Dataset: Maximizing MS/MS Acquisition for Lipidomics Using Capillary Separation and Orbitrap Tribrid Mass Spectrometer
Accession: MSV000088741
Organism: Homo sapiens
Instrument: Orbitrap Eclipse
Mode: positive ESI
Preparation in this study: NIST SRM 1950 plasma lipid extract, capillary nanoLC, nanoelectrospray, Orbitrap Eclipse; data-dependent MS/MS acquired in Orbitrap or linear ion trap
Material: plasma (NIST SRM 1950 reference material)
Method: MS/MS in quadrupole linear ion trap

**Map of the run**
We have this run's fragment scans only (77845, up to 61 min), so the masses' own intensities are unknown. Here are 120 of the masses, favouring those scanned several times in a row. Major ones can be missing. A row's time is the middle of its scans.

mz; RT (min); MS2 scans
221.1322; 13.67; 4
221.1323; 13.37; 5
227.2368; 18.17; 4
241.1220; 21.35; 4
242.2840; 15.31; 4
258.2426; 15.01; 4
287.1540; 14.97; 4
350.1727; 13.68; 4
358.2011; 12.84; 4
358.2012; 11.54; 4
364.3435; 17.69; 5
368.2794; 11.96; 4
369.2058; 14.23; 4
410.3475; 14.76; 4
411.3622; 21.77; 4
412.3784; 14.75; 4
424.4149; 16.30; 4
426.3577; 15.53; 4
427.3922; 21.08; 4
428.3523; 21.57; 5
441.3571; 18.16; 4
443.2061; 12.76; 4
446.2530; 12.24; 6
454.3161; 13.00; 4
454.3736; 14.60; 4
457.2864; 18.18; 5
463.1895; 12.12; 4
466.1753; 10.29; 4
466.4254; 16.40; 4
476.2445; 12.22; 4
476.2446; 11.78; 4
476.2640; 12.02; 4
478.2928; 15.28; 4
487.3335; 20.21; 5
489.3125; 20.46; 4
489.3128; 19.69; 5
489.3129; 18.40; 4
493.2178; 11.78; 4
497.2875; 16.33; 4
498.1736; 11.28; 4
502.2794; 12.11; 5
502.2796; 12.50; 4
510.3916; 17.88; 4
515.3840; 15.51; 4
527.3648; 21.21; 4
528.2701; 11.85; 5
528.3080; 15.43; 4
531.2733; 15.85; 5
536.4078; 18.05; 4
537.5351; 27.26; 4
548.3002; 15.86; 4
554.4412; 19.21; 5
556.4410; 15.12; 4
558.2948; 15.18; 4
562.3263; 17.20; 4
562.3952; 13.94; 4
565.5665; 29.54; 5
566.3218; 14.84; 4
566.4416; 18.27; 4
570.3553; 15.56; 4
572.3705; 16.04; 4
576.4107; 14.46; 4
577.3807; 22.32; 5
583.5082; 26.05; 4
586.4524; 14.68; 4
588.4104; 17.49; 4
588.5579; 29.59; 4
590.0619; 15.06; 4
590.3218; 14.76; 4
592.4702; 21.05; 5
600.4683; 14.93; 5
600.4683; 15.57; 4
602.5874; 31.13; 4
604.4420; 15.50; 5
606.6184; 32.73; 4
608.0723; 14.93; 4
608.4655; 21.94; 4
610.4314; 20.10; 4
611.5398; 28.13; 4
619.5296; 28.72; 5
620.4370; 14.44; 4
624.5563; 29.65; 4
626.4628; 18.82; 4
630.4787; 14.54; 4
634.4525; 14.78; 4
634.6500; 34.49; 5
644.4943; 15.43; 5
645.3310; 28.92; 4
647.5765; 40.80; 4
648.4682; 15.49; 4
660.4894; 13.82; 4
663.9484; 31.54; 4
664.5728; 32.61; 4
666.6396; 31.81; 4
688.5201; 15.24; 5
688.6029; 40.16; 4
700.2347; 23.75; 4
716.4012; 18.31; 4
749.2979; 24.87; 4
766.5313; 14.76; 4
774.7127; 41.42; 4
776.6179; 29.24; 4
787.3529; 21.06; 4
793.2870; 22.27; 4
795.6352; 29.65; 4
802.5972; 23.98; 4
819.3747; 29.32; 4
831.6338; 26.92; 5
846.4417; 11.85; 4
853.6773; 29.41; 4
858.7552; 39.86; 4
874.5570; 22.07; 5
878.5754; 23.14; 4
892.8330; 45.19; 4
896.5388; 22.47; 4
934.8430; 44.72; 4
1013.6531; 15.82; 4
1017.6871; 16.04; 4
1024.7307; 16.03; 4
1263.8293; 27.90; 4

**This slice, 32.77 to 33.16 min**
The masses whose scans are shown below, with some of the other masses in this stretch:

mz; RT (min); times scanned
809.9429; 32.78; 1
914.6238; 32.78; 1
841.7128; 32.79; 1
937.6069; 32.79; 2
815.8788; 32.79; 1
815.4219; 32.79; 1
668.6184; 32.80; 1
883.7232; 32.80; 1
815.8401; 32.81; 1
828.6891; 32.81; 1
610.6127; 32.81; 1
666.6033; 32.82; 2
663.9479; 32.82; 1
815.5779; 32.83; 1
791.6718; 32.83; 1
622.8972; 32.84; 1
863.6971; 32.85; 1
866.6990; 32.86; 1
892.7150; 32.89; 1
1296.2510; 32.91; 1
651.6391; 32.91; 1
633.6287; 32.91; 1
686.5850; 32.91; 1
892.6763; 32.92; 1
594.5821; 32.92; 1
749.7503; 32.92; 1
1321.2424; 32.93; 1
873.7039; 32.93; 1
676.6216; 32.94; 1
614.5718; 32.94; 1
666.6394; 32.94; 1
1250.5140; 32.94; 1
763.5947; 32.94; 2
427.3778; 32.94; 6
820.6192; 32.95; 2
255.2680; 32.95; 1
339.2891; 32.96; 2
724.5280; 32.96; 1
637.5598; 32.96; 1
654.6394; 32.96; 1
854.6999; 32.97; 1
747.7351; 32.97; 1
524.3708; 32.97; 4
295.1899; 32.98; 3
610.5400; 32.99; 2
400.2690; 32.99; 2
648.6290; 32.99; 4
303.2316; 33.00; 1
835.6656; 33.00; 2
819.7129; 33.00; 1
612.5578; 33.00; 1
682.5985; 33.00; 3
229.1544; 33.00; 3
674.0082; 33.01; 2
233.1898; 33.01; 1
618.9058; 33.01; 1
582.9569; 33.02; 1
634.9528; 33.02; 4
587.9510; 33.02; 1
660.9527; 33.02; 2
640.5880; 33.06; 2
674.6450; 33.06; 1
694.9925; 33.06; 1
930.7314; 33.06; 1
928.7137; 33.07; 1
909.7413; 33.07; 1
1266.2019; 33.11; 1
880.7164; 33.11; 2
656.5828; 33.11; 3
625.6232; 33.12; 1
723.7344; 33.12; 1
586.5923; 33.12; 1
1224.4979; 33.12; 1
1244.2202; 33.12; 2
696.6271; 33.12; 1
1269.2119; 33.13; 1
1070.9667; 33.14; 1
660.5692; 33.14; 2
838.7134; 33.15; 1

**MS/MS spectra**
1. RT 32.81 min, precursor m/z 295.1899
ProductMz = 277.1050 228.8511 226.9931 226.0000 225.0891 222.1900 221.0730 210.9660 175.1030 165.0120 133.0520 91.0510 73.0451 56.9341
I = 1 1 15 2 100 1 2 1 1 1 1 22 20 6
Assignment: Reads as siloxane background ion. A better scan would help confirm this.

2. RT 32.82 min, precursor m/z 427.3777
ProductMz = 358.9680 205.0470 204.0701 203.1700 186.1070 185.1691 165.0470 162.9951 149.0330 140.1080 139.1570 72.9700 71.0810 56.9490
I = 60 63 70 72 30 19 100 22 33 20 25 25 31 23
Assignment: Composition C26H51O4+; not identified further. A better scan would help confirm this. Some main peaks are unassigned, so the spectrum may be mixed.

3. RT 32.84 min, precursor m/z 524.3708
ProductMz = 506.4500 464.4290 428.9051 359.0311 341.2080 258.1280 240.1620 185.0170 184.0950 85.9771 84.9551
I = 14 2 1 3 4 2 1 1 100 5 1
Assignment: Composition C26H55NO7P+; not identified further. A better scan would help confirm this.

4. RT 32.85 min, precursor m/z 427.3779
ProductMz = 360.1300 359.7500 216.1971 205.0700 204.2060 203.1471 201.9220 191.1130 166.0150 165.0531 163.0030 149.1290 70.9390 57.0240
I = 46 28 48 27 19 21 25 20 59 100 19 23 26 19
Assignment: Composition C26H51O4+; not identified further. A better scan would help confirm this. Some main peaks are unassigned, so the spectrum may be mixed.

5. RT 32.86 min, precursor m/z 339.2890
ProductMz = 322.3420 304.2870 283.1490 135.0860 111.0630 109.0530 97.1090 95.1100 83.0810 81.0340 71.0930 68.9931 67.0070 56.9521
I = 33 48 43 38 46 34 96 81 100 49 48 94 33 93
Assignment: Best ion formula, uncertain: C21H39O3+. May be an in-source fragment. Some main peaks are unassigned, so the spectrum may be mixed.

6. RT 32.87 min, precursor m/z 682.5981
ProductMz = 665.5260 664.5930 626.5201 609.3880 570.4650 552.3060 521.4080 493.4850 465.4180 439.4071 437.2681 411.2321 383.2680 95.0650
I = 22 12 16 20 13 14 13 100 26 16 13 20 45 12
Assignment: Best ion formula, uncertain: C41H80NO6+.

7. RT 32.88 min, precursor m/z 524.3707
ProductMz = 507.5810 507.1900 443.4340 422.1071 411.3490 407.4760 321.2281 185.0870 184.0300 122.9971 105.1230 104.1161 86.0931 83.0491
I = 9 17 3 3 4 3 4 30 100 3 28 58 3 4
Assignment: Best ion formula, uncertain: C26H55NO7P+. Some main peaks are unassigned, so the spectrum may be mixed.

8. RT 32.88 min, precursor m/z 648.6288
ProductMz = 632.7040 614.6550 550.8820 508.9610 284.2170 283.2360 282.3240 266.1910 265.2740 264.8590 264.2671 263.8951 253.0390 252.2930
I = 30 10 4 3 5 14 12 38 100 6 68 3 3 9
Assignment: Best ion formula, uncertain: C42H82NO3+.

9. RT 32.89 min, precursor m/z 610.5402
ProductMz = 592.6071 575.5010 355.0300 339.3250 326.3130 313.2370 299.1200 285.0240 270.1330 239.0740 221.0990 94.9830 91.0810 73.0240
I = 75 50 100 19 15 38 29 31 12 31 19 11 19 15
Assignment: Best ion formula, uncertain: C37H72NO5+.

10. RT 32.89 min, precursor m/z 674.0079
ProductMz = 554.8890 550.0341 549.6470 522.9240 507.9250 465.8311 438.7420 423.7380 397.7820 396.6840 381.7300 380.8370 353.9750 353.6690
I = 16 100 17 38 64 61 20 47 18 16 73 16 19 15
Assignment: Reads as inorganic or metal-containing ion.

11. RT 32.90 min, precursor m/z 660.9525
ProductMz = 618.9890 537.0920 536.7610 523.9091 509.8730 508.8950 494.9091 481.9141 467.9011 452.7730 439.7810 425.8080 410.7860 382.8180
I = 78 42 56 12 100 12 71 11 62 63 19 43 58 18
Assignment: Reads as inorganic or metal-containing ion.

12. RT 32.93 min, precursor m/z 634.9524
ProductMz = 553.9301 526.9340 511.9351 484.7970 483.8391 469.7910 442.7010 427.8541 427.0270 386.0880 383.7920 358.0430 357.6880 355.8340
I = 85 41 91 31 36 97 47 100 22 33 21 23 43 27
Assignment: Reads as inorganic or metal-containing ion.

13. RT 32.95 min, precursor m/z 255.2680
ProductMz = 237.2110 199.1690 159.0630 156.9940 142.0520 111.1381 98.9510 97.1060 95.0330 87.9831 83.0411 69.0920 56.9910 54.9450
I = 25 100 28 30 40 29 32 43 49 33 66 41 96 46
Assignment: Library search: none. Formula: undetermined.

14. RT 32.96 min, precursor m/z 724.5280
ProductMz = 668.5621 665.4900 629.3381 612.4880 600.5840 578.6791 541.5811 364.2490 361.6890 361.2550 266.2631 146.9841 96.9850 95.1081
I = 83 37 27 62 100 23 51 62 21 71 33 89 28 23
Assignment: Best ion formula, uncertain: C41H75NO7P+.

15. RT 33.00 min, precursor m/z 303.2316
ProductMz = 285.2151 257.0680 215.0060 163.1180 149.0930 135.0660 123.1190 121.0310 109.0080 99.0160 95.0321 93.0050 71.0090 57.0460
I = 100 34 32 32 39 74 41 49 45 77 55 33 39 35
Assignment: Best ion formula, uncertain: C20H31O2+. Some main peaks are unassigned, so the spectrum may be mixed.

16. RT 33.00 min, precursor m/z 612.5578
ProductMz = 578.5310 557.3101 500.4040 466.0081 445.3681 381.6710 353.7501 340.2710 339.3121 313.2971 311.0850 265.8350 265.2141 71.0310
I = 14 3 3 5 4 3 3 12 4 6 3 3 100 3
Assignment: Best ion formula, uncertain: C37H74NO5+. A better scan would help confirm this.

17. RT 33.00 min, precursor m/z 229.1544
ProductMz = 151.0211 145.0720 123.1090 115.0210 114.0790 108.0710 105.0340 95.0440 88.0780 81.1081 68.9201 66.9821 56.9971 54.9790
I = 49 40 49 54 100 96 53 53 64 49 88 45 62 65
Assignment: Best ion formula, uncertain: C11H21N2O3+. A better scan would help confirm this.

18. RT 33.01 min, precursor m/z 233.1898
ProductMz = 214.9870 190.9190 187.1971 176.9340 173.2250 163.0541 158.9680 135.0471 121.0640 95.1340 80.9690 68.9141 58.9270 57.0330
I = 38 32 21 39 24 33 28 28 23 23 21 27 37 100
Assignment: Best ion formula, uncertain: C16H25O+.

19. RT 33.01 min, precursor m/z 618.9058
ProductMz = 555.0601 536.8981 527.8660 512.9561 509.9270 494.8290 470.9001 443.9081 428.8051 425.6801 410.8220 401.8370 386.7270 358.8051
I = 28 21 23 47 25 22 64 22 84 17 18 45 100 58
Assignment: Reads as inorganic or metal-containing ion.

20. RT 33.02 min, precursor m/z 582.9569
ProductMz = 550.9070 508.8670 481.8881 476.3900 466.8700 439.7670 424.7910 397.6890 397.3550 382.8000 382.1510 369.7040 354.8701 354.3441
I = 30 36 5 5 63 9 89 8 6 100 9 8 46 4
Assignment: Reads as inorganic or metal-containing ion.

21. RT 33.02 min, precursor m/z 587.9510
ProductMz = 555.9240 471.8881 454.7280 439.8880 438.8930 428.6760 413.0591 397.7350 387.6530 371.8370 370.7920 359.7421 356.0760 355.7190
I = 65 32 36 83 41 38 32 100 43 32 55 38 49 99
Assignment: Reads as inorganic or metal-containing ion.

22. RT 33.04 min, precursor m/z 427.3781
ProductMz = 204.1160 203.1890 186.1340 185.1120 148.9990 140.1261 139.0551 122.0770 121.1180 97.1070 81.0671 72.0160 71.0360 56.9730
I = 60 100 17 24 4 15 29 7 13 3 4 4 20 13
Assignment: Composition C26H51O4+; not identified further. A better scan would help confirm this. Some main peaks are unassigned, so the spectrum may be mixed.

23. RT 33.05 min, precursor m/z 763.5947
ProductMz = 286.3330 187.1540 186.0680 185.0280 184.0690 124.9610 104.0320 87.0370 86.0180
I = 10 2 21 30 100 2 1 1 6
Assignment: Best ion formula, uncertain: C41H84N2O8P+.

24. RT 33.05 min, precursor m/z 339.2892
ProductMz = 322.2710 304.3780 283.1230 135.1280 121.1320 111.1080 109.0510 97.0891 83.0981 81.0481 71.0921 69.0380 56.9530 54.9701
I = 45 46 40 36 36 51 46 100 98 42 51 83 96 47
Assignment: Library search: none. Formula: undetermined.

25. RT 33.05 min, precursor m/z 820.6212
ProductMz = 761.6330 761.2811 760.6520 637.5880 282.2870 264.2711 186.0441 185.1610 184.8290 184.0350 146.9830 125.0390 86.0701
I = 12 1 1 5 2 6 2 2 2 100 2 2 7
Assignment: Best ion formula, uncertain: C48H87NO7P+.

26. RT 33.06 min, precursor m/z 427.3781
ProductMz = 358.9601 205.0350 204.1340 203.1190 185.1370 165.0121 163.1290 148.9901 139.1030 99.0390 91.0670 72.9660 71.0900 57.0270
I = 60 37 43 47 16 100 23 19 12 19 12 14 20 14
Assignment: Composition C26H51O4+; not identified further. A better scan would help confirm this. Some main peaks are unassigned, so the spectrum may be mixed.

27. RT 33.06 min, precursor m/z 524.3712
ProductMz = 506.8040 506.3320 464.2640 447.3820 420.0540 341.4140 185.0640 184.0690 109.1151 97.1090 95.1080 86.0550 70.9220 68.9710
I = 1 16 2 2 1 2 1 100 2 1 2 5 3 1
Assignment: Composition C26H55NO7P+; not identified further.

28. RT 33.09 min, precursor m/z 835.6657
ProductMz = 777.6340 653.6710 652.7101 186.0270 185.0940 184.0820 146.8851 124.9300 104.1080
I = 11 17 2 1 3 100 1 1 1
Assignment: Ion C47H93N2NaO6P+, likely [M+Na]+ of C47H93N2O6P; structure open. A better scan would help confirm this.

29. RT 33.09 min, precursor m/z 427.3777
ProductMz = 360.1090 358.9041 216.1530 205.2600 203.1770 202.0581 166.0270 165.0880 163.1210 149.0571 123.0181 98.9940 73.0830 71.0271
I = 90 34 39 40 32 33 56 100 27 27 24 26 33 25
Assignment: Composition C26H51O4+; not identified further. A better scan would help confirm this. Some main peaks are unassigned, so the spectrum may be mixed.

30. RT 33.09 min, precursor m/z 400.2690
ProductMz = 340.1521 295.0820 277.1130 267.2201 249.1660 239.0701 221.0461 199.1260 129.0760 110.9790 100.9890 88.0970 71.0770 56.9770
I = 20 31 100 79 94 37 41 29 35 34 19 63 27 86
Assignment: Best ion formula, uncertain: C21H38NO6+. A better scan would help confirm this. Some main peaks are unassigned, so the spectrum may be mixed.

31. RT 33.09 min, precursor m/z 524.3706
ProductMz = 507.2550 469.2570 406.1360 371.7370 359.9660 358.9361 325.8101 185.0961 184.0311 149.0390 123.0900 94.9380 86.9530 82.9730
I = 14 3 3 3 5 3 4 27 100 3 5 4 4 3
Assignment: Best ion formula, uncertain: C26H55NO7P+.

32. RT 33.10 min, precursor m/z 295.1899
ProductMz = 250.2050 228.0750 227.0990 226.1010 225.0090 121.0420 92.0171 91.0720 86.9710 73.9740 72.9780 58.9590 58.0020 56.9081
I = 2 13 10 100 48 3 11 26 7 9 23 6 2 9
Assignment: Reads as siloxane background ion. A better scan would help confirm this.

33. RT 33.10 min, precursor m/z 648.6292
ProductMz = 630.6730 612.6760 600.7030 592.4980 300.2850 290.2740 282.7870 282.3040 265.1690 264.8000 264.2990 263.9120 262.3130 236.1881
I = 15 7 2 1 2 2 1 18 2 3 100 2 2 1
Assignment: Composition C42H82NO3+; not identified further. A better scan would help confirm this. Some main peaks are unassigned, so the spectrum may be mixed.

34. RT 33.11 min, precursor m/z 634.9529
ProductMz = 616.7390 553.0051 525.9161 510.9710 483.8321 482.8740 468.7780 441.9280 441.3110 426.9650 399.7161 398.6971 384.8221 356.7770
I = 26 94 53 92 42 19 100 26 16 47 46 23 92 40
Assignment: Reads as inorganic or metal-containing ion.

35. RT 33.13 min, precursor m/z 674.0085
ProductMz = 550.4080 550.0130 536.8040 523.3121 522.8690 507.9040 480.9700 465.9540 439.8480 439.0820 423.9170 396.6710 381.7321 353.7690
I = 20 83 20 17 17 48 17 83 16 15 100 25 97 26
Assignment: Reads as inorganic or metal-containing ion.

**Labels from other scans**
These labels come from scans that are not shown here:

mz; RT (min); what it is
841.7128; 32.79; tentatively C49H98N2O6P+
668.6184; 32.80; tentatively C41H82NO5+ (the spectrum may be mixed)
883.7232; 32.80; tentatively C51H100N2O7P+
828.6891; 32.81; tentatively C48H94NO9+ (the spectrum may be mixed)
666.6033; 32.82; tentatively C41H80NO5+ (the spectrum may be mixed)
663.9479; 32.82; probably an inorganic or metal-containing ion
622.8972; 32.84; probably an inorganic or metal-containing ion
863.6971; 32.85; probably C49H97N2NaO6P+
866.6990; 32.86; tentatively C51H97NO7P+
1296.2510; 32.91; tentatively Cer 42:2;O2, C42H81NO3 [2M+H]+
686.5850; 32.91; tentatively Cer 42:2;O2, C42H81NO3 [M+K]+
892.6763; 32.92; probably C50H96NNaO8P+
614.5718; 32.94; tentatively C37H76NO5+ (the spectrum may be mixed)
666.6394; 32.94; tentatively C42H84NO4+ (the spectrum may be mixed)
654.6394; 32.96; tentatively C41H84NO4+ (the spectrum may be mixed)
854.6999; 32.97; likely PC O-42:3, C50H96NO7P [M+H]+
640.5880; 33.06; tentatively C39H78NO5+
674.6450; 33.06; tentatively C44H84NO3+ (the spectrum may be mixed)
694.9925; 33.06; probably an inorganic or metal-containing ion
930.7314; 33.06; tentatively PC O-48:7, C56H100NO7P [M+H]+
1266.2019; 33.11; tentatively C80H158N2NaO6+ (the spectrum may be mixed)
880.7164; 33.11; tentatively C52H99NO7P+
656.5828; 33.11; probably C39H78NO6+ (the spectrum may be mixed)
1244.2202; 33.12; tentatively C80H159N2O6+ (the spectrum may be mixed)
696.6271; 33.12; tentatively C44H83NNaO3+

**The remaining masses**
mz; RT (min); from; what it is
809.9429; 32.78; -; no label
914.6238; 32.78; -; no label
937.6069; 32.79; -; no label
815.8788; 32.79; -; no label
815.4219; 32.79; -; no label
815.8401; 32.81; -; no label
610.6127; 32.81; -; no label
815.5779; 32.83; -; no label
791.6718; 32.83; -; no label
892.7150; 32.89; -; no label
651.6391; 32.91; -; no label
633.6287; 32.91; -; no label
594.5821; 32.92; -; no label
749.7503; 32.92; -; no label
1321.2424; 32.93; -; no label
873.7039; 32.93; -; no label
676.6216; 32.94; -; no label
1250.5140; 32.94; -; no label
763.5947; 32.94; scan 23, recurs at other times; tentatively C41H84N2O8P+ (perhaps background, or a peak's tail)
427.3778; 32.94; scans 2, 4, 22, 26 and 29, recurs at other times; probably C26H51O4+ (the spectrum may be mixed) (perhaps background, or a peak's tail)
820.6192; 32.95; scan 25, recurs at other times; tentatively C48H87NO7P+ (perhaps background, or a peak's tail)
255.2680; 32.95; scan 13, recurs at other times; no label (perhaps background, or a peak's tail)
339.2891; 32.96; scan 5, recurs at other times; tentatively C21H39O3+ (the spectrum may be mixed) (perhaps background, or a peak's tail)
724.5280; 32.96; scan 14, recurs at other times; tentatively C41H75NO7P+ (perhaps background, or a peak's tail)
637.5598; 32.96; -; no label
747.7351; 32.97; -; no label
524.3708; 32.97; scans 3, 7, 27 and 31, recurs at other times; probably C26H55NO7P+ (perhaps background, or a peak's tail)
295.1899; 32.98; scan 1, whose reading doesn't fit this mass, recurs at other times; no label (perhaps background, or a peak's tail)
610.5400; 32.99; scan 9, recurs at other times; tentatively C37H72NO5+ (perhaps background, or a peak's tail)
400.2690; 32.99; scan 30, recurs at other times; tentatively C21H38NO6+ (the spectrum may be mixed) (perhaps background, or a peak's tail)
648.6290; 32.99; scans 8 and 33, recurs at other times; tentatively C42H82NO3+ (perhaps background, or a peak's tail)
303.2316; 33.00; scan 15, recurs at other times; tentatively C20H31O2+ (the spectrum may be mixed) (perhaps background, or a peak's tail)
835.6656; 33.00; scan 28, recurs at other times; probably C47H93N2O6P [M+Na]+ (perhaps background, or a peak's tail)
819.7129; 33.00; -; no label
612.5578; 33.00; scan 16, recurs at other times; tentatively C37H74NO5+ (perhaps background, or a peak's tail)
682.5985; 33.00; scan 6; tentatively C41H80NO6+
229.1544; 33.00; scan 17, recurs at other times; tentatively C11H21N2O3+ (perhaps background, or a peak's tail)
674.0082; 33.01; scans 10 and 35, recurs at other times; probably an inorganic or metal-containing ion (perhaps background, or a peak's tail)
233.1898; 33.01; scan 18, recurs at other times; tentatively C16H25O+ (perhaps background, or a peak's tail)
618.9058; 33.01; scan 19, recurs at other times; probably an inorganic or metal-containing ion (perhaps background, or a peak's tail)
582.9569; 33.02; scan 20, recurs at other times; probably an inorganic or metal-containing ion (perhaps background, or a peak's tail)
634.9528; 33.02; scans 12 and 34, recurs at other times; probably an inorganic or metal-containing ion (perhaps background, or a peak's tail)
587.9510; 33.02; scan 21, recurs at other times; probably an inorganic or metal-containing ion (perhaps background, or a peak's tail)
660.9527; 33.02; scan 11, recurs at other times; probably an inorganic or metal-containing ion (perhaps background, or a peak's tail)
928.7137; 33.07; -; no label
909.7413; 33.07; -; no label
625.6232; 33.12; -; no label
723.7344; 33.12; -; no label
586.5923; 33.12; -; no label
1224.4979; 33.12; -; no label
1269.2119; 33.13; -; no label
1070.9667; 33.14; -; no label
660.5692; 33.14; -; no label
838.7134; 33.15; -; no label